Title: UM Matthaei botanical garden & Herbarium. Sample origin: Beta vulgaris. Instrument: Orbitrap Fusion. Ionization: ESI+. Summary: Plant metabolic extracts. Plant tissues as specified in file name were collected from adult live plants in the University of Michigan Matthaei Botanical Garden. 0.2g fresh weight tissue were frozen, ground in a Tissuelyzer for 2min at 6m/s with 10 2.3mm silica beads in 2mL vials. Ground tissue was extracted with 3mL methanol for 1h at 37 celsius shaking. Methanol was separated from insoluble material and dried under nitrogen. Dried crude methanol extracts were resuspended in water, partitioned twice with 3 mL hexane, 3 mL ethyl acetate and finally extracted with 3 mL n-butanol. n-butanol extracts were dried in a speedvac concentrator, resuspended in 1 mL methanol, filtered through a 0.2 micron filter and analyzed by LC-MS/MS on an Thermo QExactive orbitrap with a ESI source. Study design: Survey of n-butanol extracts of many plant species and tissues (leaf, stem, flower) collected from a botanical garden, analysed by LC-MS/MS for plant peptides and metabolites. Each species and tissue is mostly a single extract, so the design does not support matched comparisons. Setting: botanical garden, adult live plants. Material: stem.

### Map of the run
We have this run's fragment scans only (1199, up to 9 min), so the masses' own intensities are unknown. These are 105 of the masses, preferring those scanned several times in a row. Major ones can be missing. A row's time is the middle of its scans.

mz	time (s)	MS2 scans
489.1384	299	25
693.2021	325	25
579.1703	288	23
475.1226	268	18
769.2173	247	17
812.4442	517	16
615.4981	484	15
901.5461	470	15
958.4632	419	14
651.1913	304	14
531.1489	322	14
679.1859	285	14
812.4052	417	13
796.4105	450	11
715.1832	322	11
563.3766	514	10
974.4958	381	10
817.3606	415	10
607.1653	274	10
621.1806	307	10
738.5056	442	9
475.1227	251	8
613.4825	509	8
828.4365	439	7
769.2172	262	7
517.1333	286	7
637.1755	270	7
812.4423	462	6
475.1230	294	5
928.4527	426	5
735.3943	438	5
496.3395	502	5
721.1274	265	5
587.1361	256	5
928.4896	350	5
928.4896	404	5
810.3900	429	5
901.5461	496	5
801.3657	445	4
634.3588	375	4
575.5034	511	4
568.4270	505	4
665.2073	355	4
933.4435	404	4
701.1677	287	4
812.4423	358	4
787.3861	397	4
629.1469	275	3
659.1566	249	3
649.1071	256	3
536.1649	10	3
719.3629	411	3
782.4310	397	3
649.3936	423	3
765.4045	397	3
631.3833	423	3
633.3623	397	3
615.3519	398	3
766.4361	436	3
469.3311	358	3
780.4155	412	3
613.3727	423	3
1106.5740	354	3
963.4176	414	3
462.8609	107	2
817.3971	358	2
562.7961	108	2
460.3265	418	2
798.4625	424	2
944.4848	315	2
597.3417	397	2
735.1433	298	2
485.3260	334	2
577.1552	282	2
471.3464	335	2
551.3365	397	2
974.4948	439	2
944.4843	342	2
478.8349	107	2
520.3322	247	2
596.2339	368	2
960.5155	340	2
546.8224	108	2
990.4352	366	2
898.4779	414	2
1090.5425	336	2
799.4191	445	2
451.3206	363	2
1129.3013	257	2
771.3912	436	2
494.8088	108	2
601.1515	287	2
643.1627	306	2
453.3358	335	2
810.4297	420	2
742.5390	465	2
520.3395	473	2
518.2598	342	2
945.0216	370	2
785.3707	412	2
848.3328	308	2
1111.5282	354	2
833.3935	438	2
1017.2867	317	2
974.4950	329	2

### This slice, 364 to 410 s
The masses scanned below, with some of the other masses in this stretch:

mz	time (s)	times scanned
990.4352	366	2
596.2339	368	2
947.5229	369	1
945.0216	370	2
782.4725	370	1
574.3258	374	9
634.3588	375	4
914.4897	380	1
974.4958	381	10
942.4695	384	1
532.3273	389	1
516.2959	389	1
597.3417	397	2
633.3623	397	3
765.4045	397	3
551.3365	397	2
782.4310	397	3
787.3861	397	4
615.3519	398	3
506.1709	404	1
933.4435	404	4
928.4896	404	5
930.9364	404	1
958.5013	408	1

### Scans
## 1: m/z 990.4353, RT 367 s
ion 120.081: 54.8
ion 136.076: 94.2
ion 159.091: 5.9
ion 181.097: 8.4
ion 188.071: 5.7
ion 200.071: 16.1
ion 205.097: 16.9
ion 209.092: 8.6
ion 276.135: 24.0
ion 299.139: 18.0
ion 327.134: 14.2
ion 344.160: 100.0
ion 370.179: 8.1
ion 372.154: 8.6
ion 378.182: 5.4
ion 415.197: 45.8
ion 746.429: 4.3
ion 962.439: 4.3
Low-mass fragments fit 159.091 C10H11N2+, 120.081 C8H10N+. Commonly read as 120.081 (phenylalanine immonium), though other structures fit.

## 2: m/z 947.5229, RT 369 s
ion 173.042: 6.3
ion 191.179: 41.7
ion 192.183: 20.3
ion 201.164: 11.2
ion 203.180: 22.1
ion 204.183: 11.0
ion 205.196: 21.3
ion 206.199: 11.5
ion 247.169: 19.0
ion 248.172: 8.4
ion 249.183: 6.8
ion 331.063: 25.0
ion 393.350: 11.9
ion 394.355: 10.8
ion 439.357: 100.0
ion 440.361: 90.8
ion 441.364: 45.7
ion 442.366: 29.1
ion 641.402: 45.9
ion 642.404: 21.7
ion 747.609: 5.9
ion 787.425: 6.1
Ion formula C47H79O19+; adduct and structure open. A better scan would help confirm this.

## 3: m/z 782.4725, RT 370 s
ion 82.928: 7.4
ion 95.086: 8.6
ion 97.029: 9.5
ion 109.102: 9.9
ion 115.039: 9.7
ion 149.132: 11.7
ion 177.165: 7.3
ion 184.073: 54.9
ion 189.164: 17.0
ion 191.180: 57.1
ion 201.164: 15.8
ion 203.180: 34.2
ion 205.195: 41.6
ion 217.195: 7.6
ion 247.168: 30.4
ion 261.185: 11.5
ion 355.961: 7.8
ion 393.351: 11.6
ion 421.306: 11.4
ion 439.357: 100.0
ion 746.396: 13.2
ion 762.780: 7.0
The ion is best explained as C45H69NO8P+.
Peaks: 95.086 = C7H11+; 97.029 = C5H5O2+; 109.102 = C8H13+; 115.039 = C5H7O3+; 149.132 = C11H17+; 184.073 = C5H15NO4P+; 189.164 = C14H21+; 191.180 = C14H23+; 201.164 = C15H21+; 203.180 = C15H23+; 205.195 = C15H25+; 217.195 = C16H25+; 247.168 = C16H23O2+; 261.185 = C17H25O2+; 421.306 = C22H46O5P+

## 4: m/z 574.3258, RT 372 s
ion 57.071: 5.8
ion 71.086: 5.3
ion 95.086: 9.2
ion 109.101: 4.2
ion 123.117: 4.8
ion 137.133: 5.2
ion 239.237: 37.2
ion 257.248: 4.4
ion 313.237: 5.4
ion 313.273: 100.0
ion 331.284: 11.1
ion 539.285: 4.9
Tentatively the lipid SQMG 16:0 (C25H48O11S, [M+NH4]+).
Peaks: 57.071 = C4H9+; 71.086 = C5H11+; 95.086 = C7H11+; 109.101 = C8H13+; 123.117 = C9H15+; 137.133 = C10H17+; 239.237 = C16H31O+; 257.248 = C16H33O2+; 313.237 = C18H33O4+; 313.273 = C19H37O3+; 331.284 = C19H39O4+

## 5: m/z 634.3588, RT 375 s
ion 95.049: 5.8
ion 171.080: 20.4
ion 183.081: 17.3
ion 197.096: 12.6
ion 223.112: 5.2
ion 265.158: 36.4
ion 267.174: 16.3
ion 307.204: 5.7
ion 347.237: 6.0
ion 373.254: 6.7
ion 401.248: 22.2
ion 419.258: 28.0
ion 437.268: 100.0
Tentative composition C34H52NO10+.
Ranked candidates for C34H48O10 [M+NH4]+: CC1=C(COC2OC(CO)C(O)C(O)C2O)C(=O)OC(C(C)C2CCC3C4C(O)C=C5CC=CC(=O)C5(C)C4CCC23C)C1 (0.13); something else (0.87)
Peaks: 95.049 = C6H7O+; 171.080 = C12H11O+; 183.081 = C13H11O+; 197.096 = C14H13O+; 223.112 = C16H15O+; 265.158 = C19H21O+; 267.174 = C19H23O+; 347.237 = C25H31O+; 437.268 = C28H37O4+ (loss of C6H15NO6)

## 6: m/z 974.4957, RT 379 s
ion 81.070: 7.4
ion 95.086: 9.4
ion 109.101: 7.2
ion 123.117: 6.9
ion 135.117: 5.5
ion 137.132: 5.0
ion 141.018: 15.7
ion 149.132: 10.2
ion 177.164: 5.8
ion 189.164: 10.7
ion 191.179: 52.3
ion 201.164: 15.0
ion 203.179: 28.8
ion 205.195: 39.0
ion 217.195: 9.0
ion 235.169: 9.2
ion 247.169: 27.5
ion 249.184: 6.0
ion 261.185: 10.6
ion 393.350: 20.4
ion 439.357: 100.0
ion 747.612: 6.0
[M+NH4]+ of C47H72O20: Betavulgaroside III, CC1(C)CCC2(C(=O)OC3OC(CO)C(O)C(O)C3O)CCC3(C)C(=CCC4C5(C)CCC(OC6OC(C(=O)O)C(O)C(OC(OCC(=O)O)C(O)C(=O)O)C6O)C(C)(C)C5CCC43C)C2C1, or an isomer much like it. Class: Prenol lipids.
Ranked candidates for C47H72O20 [M+NH4]+: Betavulgaroside III, CC1(C)CCC2(C(=O)OC3OC(CO)C(O)C(O)C3O)CCC3(C)C(=CCC4C5(C)CCC(OC6OC(C(=O)O)C(O)C(OC(OCC(=O)O)C(O)C(=O)O)C6O)C(C)(C)C5CCC43C)C2C1 (0.12); something else (0.88)
Peaks: 81.070 = C6H9+; 95.086 = C7H11+; 109.101 = C8H13+; 123.117 = C9H15+; 135.117 = C10H15+; 137.132 = C10H17+; 141.018 = C6H5O4+; 149.132 = C11H17+; 177.164 = C13H21+; 189.164 = C14H21+; 191.179 = C14H23+; 201.164 = C15H21+; 203.179 = C15H23+; 205.195 = C15H25+; 217.195 = C16H25+; 235.169 = C15H23O2+; 247.169 = C16H23O2+; 261.185 = C17H25O2+; 393.350 = C29H45+; 439.357 = C30H47O2+

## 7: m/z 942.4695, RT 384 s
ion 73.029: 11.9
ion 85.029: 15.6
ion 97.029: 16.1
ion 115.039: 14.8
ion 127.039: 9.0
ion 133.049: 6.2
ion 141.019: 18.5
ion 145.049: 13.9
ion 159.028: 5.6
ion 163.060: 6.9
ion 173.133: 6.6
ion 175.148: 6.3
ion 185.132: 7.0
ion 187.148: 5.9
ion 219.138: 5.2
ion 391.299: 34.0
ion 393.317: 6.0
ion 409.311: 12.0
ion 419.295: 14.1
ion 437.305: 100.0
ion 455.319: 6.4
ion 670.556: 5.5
Likely formula C46H68O19 ([M+NH4]+, ion C46H72NO19+).
Peaks: 73.029 = C3H5O2+; 85.029 = C4H5O2+; 97.029 = C5H5O2+; 115.039 = C5H7O3+; 127.039 = C6H7O3+; 133.049 = C5H9O4+; 141.019 = C6H5O4+; 145.049 = C6H9O4+; 159.028 = C6H7O5+; 163.060 = C6H11O5+; 173.133 = C13H17+; 175.148 = C13H19+; 185.132 = C14H17+; 187.148 = C14H19+; 219.138 = C14H19O2+; 391.299 = C28H39O+; 393.317 = C28H41O+; 409.311 = C28H41O2+; 419.295 = C29H39O2+; 437.305 = C29H41O3+

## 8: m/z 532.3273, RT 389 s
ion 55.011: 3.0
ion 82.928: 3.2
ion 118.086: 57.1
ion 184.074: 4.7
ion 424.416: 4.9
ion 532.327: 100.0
Low-mass fragments fit 118.086 C5H12NO2+. Tentative formulas, best first: C30H46NO7+, score 0.24.

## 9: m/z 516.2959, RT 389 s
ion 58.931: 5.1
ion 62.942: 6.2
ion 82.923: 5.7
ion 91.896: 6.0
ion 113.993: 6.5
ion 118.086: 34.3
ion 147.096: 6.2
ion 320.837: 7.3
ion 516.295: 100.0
Tentative composition C29H42NO7+.

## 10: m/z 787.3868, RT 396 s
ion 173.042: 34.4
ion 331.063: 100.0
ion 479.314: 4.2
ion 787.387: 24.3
Likely formula C40H60O14 ([M+Na]+, ion C40H60NaO14+).
Peaks: 173.042 = C5H10NaO5+; 331.063 = C11H16NaO10+; 787.387 = precursor

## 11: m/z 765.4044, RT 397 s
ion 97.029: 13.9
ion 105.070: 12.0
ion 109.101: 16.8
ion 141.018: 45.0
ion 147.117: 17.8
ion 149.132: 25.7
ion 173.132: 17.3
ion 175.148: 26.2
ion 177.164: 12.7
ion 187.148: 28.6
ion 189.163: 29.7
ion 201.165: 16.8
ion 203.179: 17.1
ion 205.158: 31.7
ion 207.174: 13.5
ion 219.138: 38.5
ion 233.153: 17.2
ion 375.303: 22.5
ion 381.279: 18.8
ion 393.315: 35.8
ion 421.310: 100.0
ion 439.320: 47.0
Appears at about the same time as scan 10, and the two masses fit one molecule, C40H60O14, as [M+Na]+ there and [M+H]+ here. That would make the ion C40H61O14+.
Peaks: 97.029 = C5H5O2+; 105.070 = C8H9+; 109.101 = C8H13+; 141.018 = C6H5O4+; 147.117 = C11H15+; 149.132 = C11H17+; 173.132 = C13H17+; 175.148 = C13H19+; 177.164 = C13H21+; 187.148 = C14H19+; 189.163 = C14H21+; 201.165 = C15H21+; 203.179 = C15H23+; 205.158 = C14H21O+; 207.174 = C14H23O+; 219.138 = C14H19O2+; 233.153 = C15H21O2+; 381.279 = C26H37O2+; 393.315 = C28H41O+; 421.310 = C29H41O2+; 439.320 = C29H43O3+

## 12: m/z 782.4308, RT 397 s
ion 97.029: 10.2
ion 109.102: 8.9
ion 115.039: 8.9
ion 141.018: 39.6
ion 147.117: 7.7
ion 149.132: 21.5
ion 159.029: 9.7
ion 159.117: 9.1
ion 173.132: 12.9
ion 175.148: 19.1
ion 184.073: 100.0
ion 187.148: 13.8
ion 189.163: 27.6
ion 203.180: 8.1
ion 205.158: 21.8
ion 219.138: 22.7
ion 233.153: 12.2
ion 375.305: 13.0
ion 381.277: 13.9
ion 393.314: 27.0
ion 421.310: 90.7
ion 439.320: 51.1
Appears at about the same time as scan 10, and together they fit one molecule, C40H60O14, as [M+Na]+ there and [M+NH4]+ here. From this scan alone: Low-mass fragments fit 173.132 C13H17+, 159.117 C12H15+, 149.132 C11H17+, 147.117 C11H15+, 115.039 C5H7O3+, 109.102 C8H13+, 97.029 C5H5O2+.

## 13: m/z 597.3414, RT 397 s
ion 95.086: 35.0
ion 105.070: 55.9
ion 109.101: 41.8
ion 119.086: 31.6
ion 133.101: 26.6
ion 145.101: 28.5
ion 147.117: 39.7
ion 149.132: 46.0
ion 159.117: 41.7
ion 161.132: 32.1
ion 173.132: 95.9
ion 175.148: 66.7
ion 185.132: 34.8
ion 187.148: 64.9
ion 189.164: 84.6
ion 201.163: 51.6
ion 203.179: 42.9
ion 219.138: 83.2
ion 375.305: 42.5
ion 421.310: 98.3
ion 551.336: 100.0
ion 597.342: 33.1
Ion formula C35H49O8+; adduct and structure open.
Peaks: 95.086 = C7H11+; 105.070 = C8H9+; 109.101 = C8H13+; 119.086 = C9H11+; 133.101 = C10H13+; 145.101 = C11H13+; 147.117 = C11H15+; 149.132 = C11H17+; 159.117 = C12H15+; 161.132 = C12H17+; 173.132 = C13H17+; 175.148 = C13H19+; 185.132 = C14H17+; 187.148 = C14H19+; 189.164 = C14H21+; 201.163 = C15H21+; 203.179 = C15H23+; 219.138 = C14H19O2+; 375.305 = C28H39+; 421.310 = C29H41O2+ (loss of C6H8O6); 551.336 = C34H47O6+ (loss of CH2O2); 597.342 = precursor

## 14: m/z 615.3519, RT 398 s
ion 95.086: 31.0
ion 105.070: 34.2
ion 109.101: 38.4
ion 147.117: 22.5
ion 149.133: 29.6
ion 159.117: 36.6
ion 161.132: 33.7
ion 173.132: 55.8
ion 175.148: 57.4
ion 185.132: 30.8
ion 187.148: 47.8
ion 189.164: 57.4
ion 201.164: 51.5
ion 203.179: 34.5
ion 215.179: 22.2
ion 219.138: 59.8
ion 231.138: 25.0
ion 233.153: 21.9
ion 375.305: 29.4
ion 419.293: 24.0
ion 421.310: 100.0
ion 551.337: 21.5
Ion formula C35H51O9+; adduct and structure open.
Peaks: 95.086 = C7H11+; 105.070 = C8H9+; 109.101 = C8H13+; 147.117 = C11H15+; 149.133 = C11H17+; 159.117 = C12H15+; 161.132 = C12H17+; 173.132 = C13H17+; 175.148 = C13H19+; 185.132 = C14H17+; 187.148 = C14H19+; 189.164 = C14H21+; 201.164 = C15H21+; 203.179 = C15H23+; 215.179 = C16H23+; 219.138 = C14H19O2+; 231.138 = C15H19O2+; 233.153 = C15H21O2+; 375.305 = C28H39+; 419.293 = C29H39O2+ (loss of C6H12O7); 421.310 = C29H41O2+ (loss of C6H10O7); 551.337 = C34H47O6+ (loss of CH2O2 + H2O)

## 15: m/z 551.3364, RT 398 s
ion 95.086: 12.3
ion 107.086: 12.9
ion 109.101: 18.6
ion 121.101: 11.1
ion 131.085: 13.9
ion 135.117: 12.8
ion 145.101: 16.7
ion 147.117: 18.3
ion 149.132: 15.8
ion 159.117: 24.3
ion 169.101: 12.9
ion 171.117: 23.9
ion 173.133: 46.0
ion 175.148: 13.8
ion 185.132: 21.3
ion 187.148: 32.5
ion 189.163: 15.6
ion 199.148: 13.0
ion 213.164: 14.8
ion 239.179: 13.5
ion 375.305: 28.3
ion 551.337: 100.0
Precursor loses C6H8O6 to 375.305. Tentative formulas, best first: C34H47O6+, score 0.88. If C34H47O6+: assigned ions: 375.305 C28H39+, 239.179 C18H23+, 213.164 C16H21+, 199.148 C15H19+, 189.163 C14H21+, 187.148 C14H19+, 185.132 C14H17+, 175.148 C13H19+, 173.133 C13H17+, 171.117 C13H15+, 169.101 C13H13+, 159.117 C12H15+, 149.132 C11H17+, 147.117 C11H15+, 145.101 C11H13+, 135.117 C10H15+, 131.085 C10H11+, 121.101 C9H13+, 109.101 C8H13+, 107.086 C8H11+, 95.086 C7H11+.

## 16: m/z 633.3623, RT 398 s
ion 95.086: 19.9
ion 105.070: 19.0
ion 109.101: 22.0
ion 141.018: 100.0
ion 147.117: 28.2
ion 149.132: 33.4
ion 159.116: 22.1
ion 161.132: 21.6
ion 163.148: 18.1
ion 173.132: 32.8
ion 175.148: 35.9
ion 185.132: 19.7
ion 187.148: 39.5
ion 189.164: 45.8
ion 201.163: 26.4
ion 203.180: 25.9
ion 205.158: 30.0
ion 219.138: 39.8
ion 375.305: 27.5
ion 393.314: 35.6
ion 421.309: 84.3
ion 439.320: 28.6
[M+H]+ of C35H52O10; a weak lead is C=C1CCC2(C(=O)O)CCC3(C)C(=CCC4C5(C)CCC(OC6OC(C(=O)O)C(O)C(O)C6O)C(C)(CO)C5CCC43C)C2C1 or something close to it.
Peaks: 95.086 = C7H11+; 105.070 = C8H9+; 109.101 = C8H13+; 141.018 = C6H5O4+; 147.117 = C11H15+; 149.132 = C11H17+; 159.116 = C12H15+; 161.132 = C12H17+; 163.148 = C12H19+; 173.132 = C13H17+; 175.148 = C13H19+; 185.132 = C14H17+; 187.148 = C14H19+; 189.164 = C14H21+; 201.163 = C15H21+; 203.180 = C15H23+; 205.158 = C14H21O+; 219.138 = C14H19O2+; 375.305 = C28H39+; 393.314 = C28H41O+; 421.309 = C29H41O2+; 439.320 = C29H43O3+ (loss of C6H10O7)

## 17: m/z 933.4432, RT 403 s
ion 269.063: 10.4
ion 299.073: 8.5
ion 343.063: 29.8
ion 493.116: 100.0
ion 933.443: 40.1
[M+Na]+ of C46H70O18; a weak lead is CC1(C)CCC2C(=O)CC3(C)C(=CCC4C5(C)CCC(OC6OC(C(=O)O)C(O)C(OC7OCC(O)C(O)C7O)C6OC6OC(CO)C(O)C(O)C6O)C(C)(C=O)C5CCC43C)C2C1 or something close to it.
Ranked candidates for C46H70O18 [M+Na]+: CC1(C)CCC2C(=O)CC3(C)C(=CCC4C5(C)CCC(OC6OC(C(=O)O)C(O)C(OC7OCC(O)C(O)C7O)C6OC6OC(CO)C(O)C(O)C6O)C(C)(C=O)C5CCC43C)C2C1 (0.18); something else (0.82)
Peaks: 269.063 = C10H14NaO7+; 299.073 = C11H16NaO8+; 343.063 = C12H16NaO10+; 933.443 = precursor

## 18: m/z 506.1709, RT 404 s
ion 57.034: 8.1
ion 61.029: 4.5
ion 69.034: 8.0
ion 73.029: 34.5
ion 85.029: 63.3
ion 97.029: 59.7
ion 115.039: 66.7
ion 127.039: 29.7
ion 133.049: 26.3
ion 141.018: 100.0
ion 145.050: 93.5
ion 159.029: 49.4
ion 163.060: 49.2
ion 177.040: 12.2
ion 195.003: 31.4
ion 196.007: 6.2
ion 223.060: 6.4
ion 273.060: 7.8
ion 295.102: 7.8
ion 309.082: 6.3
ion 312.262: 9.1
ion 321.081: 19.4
Likely formula C17H28O16 ([M+NH4]+, ion C17H32NO16+). Class: Organooxygen compounds.
Peaks: 57.034 = C3H5O+; 61.029 = C2H5O2+; 69.034 = C4H5O+; 73.029 = C3H5O2+; 85.029 = C4H5O2+; 97.029 = C5H5O2+; 115.039 = C5H7O3+; 127.039 = C6H7O3+; 133.049 = C5H9O4+; 141.018 = C6H5O4+; 145.050 = C6H9O4+; 159.029 = C6H7O5+; 163.060 = C6H11O5+; 177.040 = C6H9O6+; 223.060 = C11H11O5+; 273.060 = C11H13O8+; 295.102 = C11H19O9+; 309.082 = C11H17O10+ (loss of C6H15NO6)

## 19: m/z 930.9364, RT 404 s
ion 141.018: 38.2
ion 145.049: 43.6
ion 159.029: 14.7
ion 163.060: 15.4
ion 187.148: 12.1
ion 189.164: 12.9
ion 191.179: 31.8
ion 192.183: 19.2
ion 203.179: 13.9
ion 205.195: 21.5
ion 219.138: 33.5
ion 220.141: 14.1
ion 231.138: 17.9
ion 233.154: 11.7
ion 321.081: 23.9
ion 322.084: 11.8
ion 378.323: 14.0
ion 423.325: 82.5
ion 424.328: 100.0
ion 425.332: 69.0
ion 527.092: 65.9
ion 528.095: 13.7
Unassigned.

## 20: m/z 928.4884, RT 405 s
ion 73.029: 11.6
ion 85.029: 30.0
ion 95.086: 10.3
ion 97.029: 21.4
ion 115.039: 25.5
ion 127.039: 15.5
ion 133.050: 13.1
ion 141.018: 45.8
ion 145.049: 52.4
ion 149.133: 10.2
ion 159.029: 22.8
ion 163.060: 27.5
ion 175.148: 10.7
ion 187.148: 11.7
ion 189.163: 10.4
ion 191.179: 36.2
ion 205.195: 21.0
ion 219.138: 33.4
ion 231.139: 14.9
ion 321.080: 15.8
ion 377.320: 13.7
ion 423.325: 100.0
Elutes with scan 17, and together they fit one molecule, C46H70O18, as [M+Na]+ there and [M+NH4]+ here. That would make the ion C46H74NO18+.
Peaks: 73.029 = C3H5O2+; 85.029 = C4H5O2+; 95.086 = C7H11+; 97.029 = C5H5O2+; 115.039 = C5H7O3+; 127.039 = C6H7O3+; 133.050 = C5H9O4+; 141.018 = C6H5O4+; 145.049 = C6H9O4+; 149.133 = C11H17+; 159.029 = C6H7O5+; 163.060 = C6H11O5+; 175.148 = C13H19+; 187.148 = C14H19+; 189.163 = C14H21+; 191.179 = C14H23+; 205.195 = C15H25+; 219.138 = C14H19O2+; 231.139 = C15H19O2+; 321.080 = C12H17O10+; 377.320 = C28H41+; 423.325 = C29H43O2+

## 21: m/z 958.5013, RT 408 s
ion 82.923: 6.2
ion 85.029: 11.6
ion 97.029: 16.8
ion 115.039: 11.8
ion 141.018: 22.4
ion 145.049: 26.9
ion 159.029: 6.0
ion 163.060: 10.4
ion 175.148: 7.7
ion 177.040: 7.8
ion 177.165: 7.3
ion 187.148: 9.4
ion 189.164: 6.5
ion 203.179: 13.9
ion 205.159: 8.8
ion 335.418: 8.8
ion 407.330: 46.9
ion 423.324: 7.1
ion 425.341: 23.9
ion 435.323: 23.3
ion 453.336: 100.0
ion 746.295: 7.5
Likely formula C47H72O19 ([M+NH4]+, ion C47H76NO19+).
Peaks: 85.029 = C4H5O2+; 97.029 = C5H5O2+; 115.039 = C5H7O3+; 141.018 = C6H5O4+; 145.049 = C6H9O4+; 159.029 = C6H7O5+; 163.060 = C6H11O5+; 175.148 = C13H19+; 177.040 = C6H9O6+; 177.165 = C13H21+; 187.148 = C14H19+; 189.164 = C14H21+; 203.179 = C15H23+; 205.159 = C14H21O+; 407.330 = C29H43O+; 423.324 = C29H43O2+; 425.341 = C29H45O2+; 453.336 = C30H45O3+

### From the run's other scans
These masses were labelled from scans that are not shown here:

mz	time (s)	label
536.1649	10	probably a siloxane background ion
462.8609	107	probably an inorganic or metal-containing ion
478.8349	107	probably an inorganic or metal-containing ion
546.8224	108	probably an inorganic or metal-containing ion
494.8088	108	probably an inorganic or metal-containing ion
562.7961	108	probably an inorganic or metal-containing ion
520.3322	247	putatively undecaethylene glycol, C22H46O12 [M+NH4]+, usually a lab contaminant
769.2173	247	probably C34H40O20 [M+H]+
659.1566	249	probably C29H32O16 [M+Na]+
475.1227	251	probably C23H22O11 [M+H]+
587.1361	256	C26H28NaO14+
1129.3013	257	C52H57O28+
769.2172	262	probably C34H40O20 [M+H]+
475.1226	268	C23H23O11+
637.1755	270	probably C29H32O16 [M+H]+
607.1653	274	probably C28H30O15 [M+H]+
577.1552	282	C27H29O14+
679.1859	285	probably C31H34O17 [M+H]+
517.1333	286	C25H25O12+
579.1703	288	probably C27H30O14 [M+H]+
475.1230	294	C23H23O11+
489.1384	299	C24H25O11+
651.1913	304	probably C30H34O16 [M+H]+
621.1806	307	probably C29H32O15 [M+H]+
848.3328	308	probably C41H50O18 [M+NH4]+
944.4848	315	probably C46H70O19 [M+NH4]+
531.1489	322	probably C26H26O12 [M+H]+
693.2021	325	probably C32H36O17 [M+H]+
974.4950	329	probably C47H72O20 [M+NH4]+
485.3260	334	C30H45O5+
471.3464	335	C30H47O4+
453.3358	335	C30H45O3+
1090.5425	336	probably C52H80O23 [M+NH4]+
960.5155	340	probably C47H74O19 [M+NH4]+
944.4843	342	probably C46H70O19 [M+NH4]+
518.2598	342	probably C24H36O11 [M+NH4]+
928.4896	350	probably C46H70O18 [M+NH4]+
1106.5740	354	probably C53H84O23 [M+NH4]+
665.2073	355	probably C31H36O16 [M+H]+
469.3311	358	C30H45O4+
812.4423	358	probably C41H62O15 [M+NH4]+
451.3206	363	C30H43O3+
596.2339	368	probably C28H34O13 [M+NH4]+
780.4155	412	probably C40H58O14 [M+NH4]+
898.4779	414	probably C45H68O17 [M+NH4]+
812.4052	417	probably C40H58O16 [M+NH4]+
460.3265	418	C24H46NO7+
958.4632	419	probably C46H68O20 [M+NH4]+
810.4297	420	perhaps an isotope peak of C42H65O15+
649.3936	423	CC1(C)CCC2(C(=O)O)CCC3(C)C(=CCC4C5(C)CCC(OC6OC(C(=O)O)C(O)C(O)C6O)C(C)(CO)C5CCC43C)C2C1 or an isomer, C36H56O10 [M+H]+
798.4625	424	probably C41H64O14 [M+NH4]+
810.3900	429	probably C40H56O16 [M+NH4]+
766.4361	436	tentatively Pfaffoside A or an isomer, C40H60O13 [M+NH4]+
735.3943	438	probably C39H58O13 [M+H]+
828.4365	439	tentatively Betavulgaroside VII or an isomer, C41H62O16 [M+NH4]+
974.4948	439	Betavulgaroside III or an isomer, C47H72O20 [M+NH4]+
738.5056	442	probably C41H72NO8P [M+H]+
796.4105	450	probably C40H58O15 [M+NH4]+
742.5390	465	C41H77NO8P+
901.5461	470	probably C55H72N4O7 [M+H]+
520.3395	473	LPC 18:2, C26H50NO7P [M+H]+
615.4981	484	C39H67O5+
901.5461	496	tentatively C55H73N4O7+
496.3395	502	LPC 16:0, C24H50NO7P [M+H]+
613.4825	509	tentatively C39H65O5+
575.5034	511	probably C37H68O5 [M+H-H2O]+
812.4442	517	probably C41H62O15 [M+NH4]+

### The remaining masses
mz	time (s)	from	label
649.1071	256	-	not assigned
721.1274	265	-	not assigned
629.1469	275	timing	probably [M+Na]+ of the molecule that gives 607.1653 (C28H30O15)
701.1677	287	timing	probably [M+Na]+ of the molecule that gives 679.1859 (C31H34O17)
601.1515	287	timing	probably [M+Na]+ of the molecule that gives 579.1703 (C27H30O14)
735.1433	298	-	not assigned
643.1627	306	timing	probably [M+Na]+ of the molecule that gives 621.1806 (C29H32O15)
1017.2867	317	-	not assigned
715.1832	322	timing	probably [M+Na]+ of the molecule that gives 693.2021 (C32H36O17)
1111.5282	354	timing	probably [M+Na]+ of the molecule that gives 1106.5740 (C53H84O23)
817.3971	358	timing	probably [M+Na]+ of the molecule that gives 812.4423 (C41H62O15)
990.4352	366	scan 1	not assigned
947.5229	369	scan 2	probably C47H79O19+
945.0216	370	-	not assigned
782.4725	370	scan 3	C45H69NO8P+
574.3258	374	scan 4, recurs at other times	tentatively SQMG 16:0, C25H48O11S [M+NH4]+ (perhaps background, or a peak's tail)
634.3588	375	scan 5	tentatively C34H52NO10+
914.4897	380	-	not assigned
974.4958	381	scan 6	Betavulgaroside III or an isomer, C47H72O20 [M+NH4]+
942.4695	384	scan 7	probably C46H68O19 [M+NH4]+
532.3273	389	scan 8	not assigned
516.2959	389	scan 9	tentatively C29H42NO7+
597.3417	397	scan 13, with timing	probably [M+H-2H2O]+ of the molecule that gives 633.3623 (C35H52O10)
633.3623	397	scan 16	tentatively C=C1CCC2(C(=O)O)CCC3(C)C(=CCC4C5(C)CCC(OC6OC(C(=O)O)C(O)C(O)C6O)C(C)(CO)C5CCC43C)C2C1 or an isomer, C35H52O10 [M+H]+
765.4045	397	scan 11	probably C40H60O14 [M+H]+
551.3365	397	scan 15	not assigned
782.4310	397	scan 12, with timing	probably [M+NH4]+ of the molecule that gives 765.4045 (C40H60O14)
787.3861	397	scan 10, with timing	probably [M+Na]+ of the molecule that gives 765.4045 (C40H60O14)
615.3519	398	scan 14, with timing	probably [M+H-H2O]+ of the molecule that gives 633.3623 (C35H52O10)
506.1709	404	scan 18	probably C17H28O16 [M+NH4]+
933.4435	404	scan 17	tentatively CC1(C)CCC2C(=O)CC3(C)C(=CCC4C5(C)CCC(OC6OC(C(=O)O)C(O)C(OC7OCC(O)C(O)C7O)C6OC6OC(CO)C(O)C(O)C6O)C(C)(C=O)C5CCC43C)C2C1 or an isomer, C46H70O18 [M+Na]+
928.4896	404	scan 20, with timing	probably [M+NH4]+ of the molecule that gives 933.4435 (C46H70O18)
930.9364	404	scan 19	not assigned
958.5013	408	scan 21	probably C47H72O19 [M+NH4]+
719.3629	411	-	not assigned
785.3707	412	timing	probably [M+Na]+ of the molecule that gives 780.4155 (C40H58O14)
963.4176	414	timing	probably [M+Na]+ of the molecule that gives 958.4632 (C46H68O20)
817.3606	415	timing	probably [M+Na]+ of the molecule that gives 812.4052 (C40H58O16)
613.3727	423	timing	probably [M+H-2H2O]+ of the molecule that gives 649.3936 (C36H56O10)
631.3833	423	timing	probably [M+H-H2O]+ of the molecule that gives 649.3936 (C36H56O10)
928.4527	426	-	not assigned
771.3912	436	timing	probably [M+Na]+ of the molecule that gives 766.4361 (tentatively Pfaffoside A or an isomer)
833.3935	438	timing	probably [M+Na]+ of the molecule that gives 828.4365 (tentatively Betavulgaroside VII or an isomer)
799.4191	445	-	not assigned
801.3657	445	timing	probably [M+Na]+ of the molecule that gives 796.4105 (C40H58O15)
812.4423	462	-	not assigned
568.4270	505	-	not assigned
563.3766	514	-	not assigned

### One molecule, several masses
- At 274 s, 2 masses probably come from one molecule, C28H30O15: 607.1653 [M+H]+ and 629.1469 [M+Na]+.
- At 285 s, 2 masses probably come from one molecule, C31H34O17: 679.1859 [M+H]+ and 701.1677 [M+Na]+.
- At 288 s, 2 masses probably come from one molecule, C27H30O14: 579.1703 [M+H]+ and 601.1515 [M+Na]+.
- At 307 s, 2 masses probably come from one molecule, C29H32O15: 621.1806 [M+H]+ and 643.1627 [M+Na]+.
- At 325 s, 2 masses probably come from one molecule, C32H36O17: 693.2021 [M+H]+ and 715.1832 [M+Na]+.
- At 354 s, 2 masses probably come from one molecule, C53H84O23: 1106.5740 [M+NH4]+ and 1111.5282 [M+Na]+.
- At 358 s, 2 masses probably come from one molecule, C41H62O15: 812.4423 [M+NH4]+ and 817.3971 [M+Na]+.
- At 397 s, 3 masses probably come from one molecule, tentatively C=C1CCC2(C(=O)O)CCC3(C)C(=CCC4C5(C)CCC(OC6OC(C(=O)O)C(O)C(O)C6O)C(C)(CO)C5CCC43C)C2C1 or an isomer (C35H52O10): 633.3623 [M+H]+, 615.3519 [M+H-H2O]+ and 597.3417 [M+H-2H2O]+.
- At 397 s, 3 masses probably come from one molecule, C40H60O14: 765.4045 [M+H]+, 787.3861 [M+Na]+ and 782.4310 [M+NH4]+.
- At 404 s, 2 masses probably come from one molecule, tentatively CC1(C)CCC2C(=O)CC3(C)C(=CCC4C5(C)CCC(OC6OC(C(=O)O)C(O)C(OC7OCC(O)C(O)C7O)C6OC6OC(CO)C(O)C(O)C6O)C(C)(C=O)C5CCC43C)C2C1 or an isomer (C46H70O18): 933.4435 [M+Na]+ and 928.4896 [M+NH4]+.
- At 412 s, 2 masses probably come from one molecule, C40H58O14: 780.4155 [M+NH4]+ and 785.3707 [M+Na]+.
- At 417 s, 2 masses probably come from one molecule, C40H58O16: 812.4052 [M+NH4]+ and 817.3606 [M+Na]+.
- At 419 s, 2 masses probably come from one molecule, C46H68O20: 958.4632 [M+NH4]+ and 963.4176 [M+Na]+.
- At 423 s, 3 masses probably come from one molecule, CC1(C)CCC2(C(=O)O)CCC3(C)C(=CCC4C5(C)CCC(OC6OC(C(=O)O)C(O)C(O)C6O)C(C)(CO)C5CCC43C)C2C1 or an isomer (C36H56O10): 649.3936 [M+H]+, 631.3833 [M+H-H2O]+ and 613.3727 [M+H-2H2O]+.
- At 436 s, 2 masses probably come from one molecule, tentatively Pfaffoside A or an isomer (C40H60O13): 766.4361 [M+NH4]+ and 771.3912 [M+Na]+.
- At 439 s, 2 masses probably come from one molecule, tentatively Betavulgaroside VII or an isomer (C41H62O16): 828.4365 [M+NH4]+ and 833.3935 [M+Na]+.
- At 450 s, 2 masses probably come from one molecule, C40H58O15: 796.4105 [M+NH4]+ and 801.3657 [M+Na]+.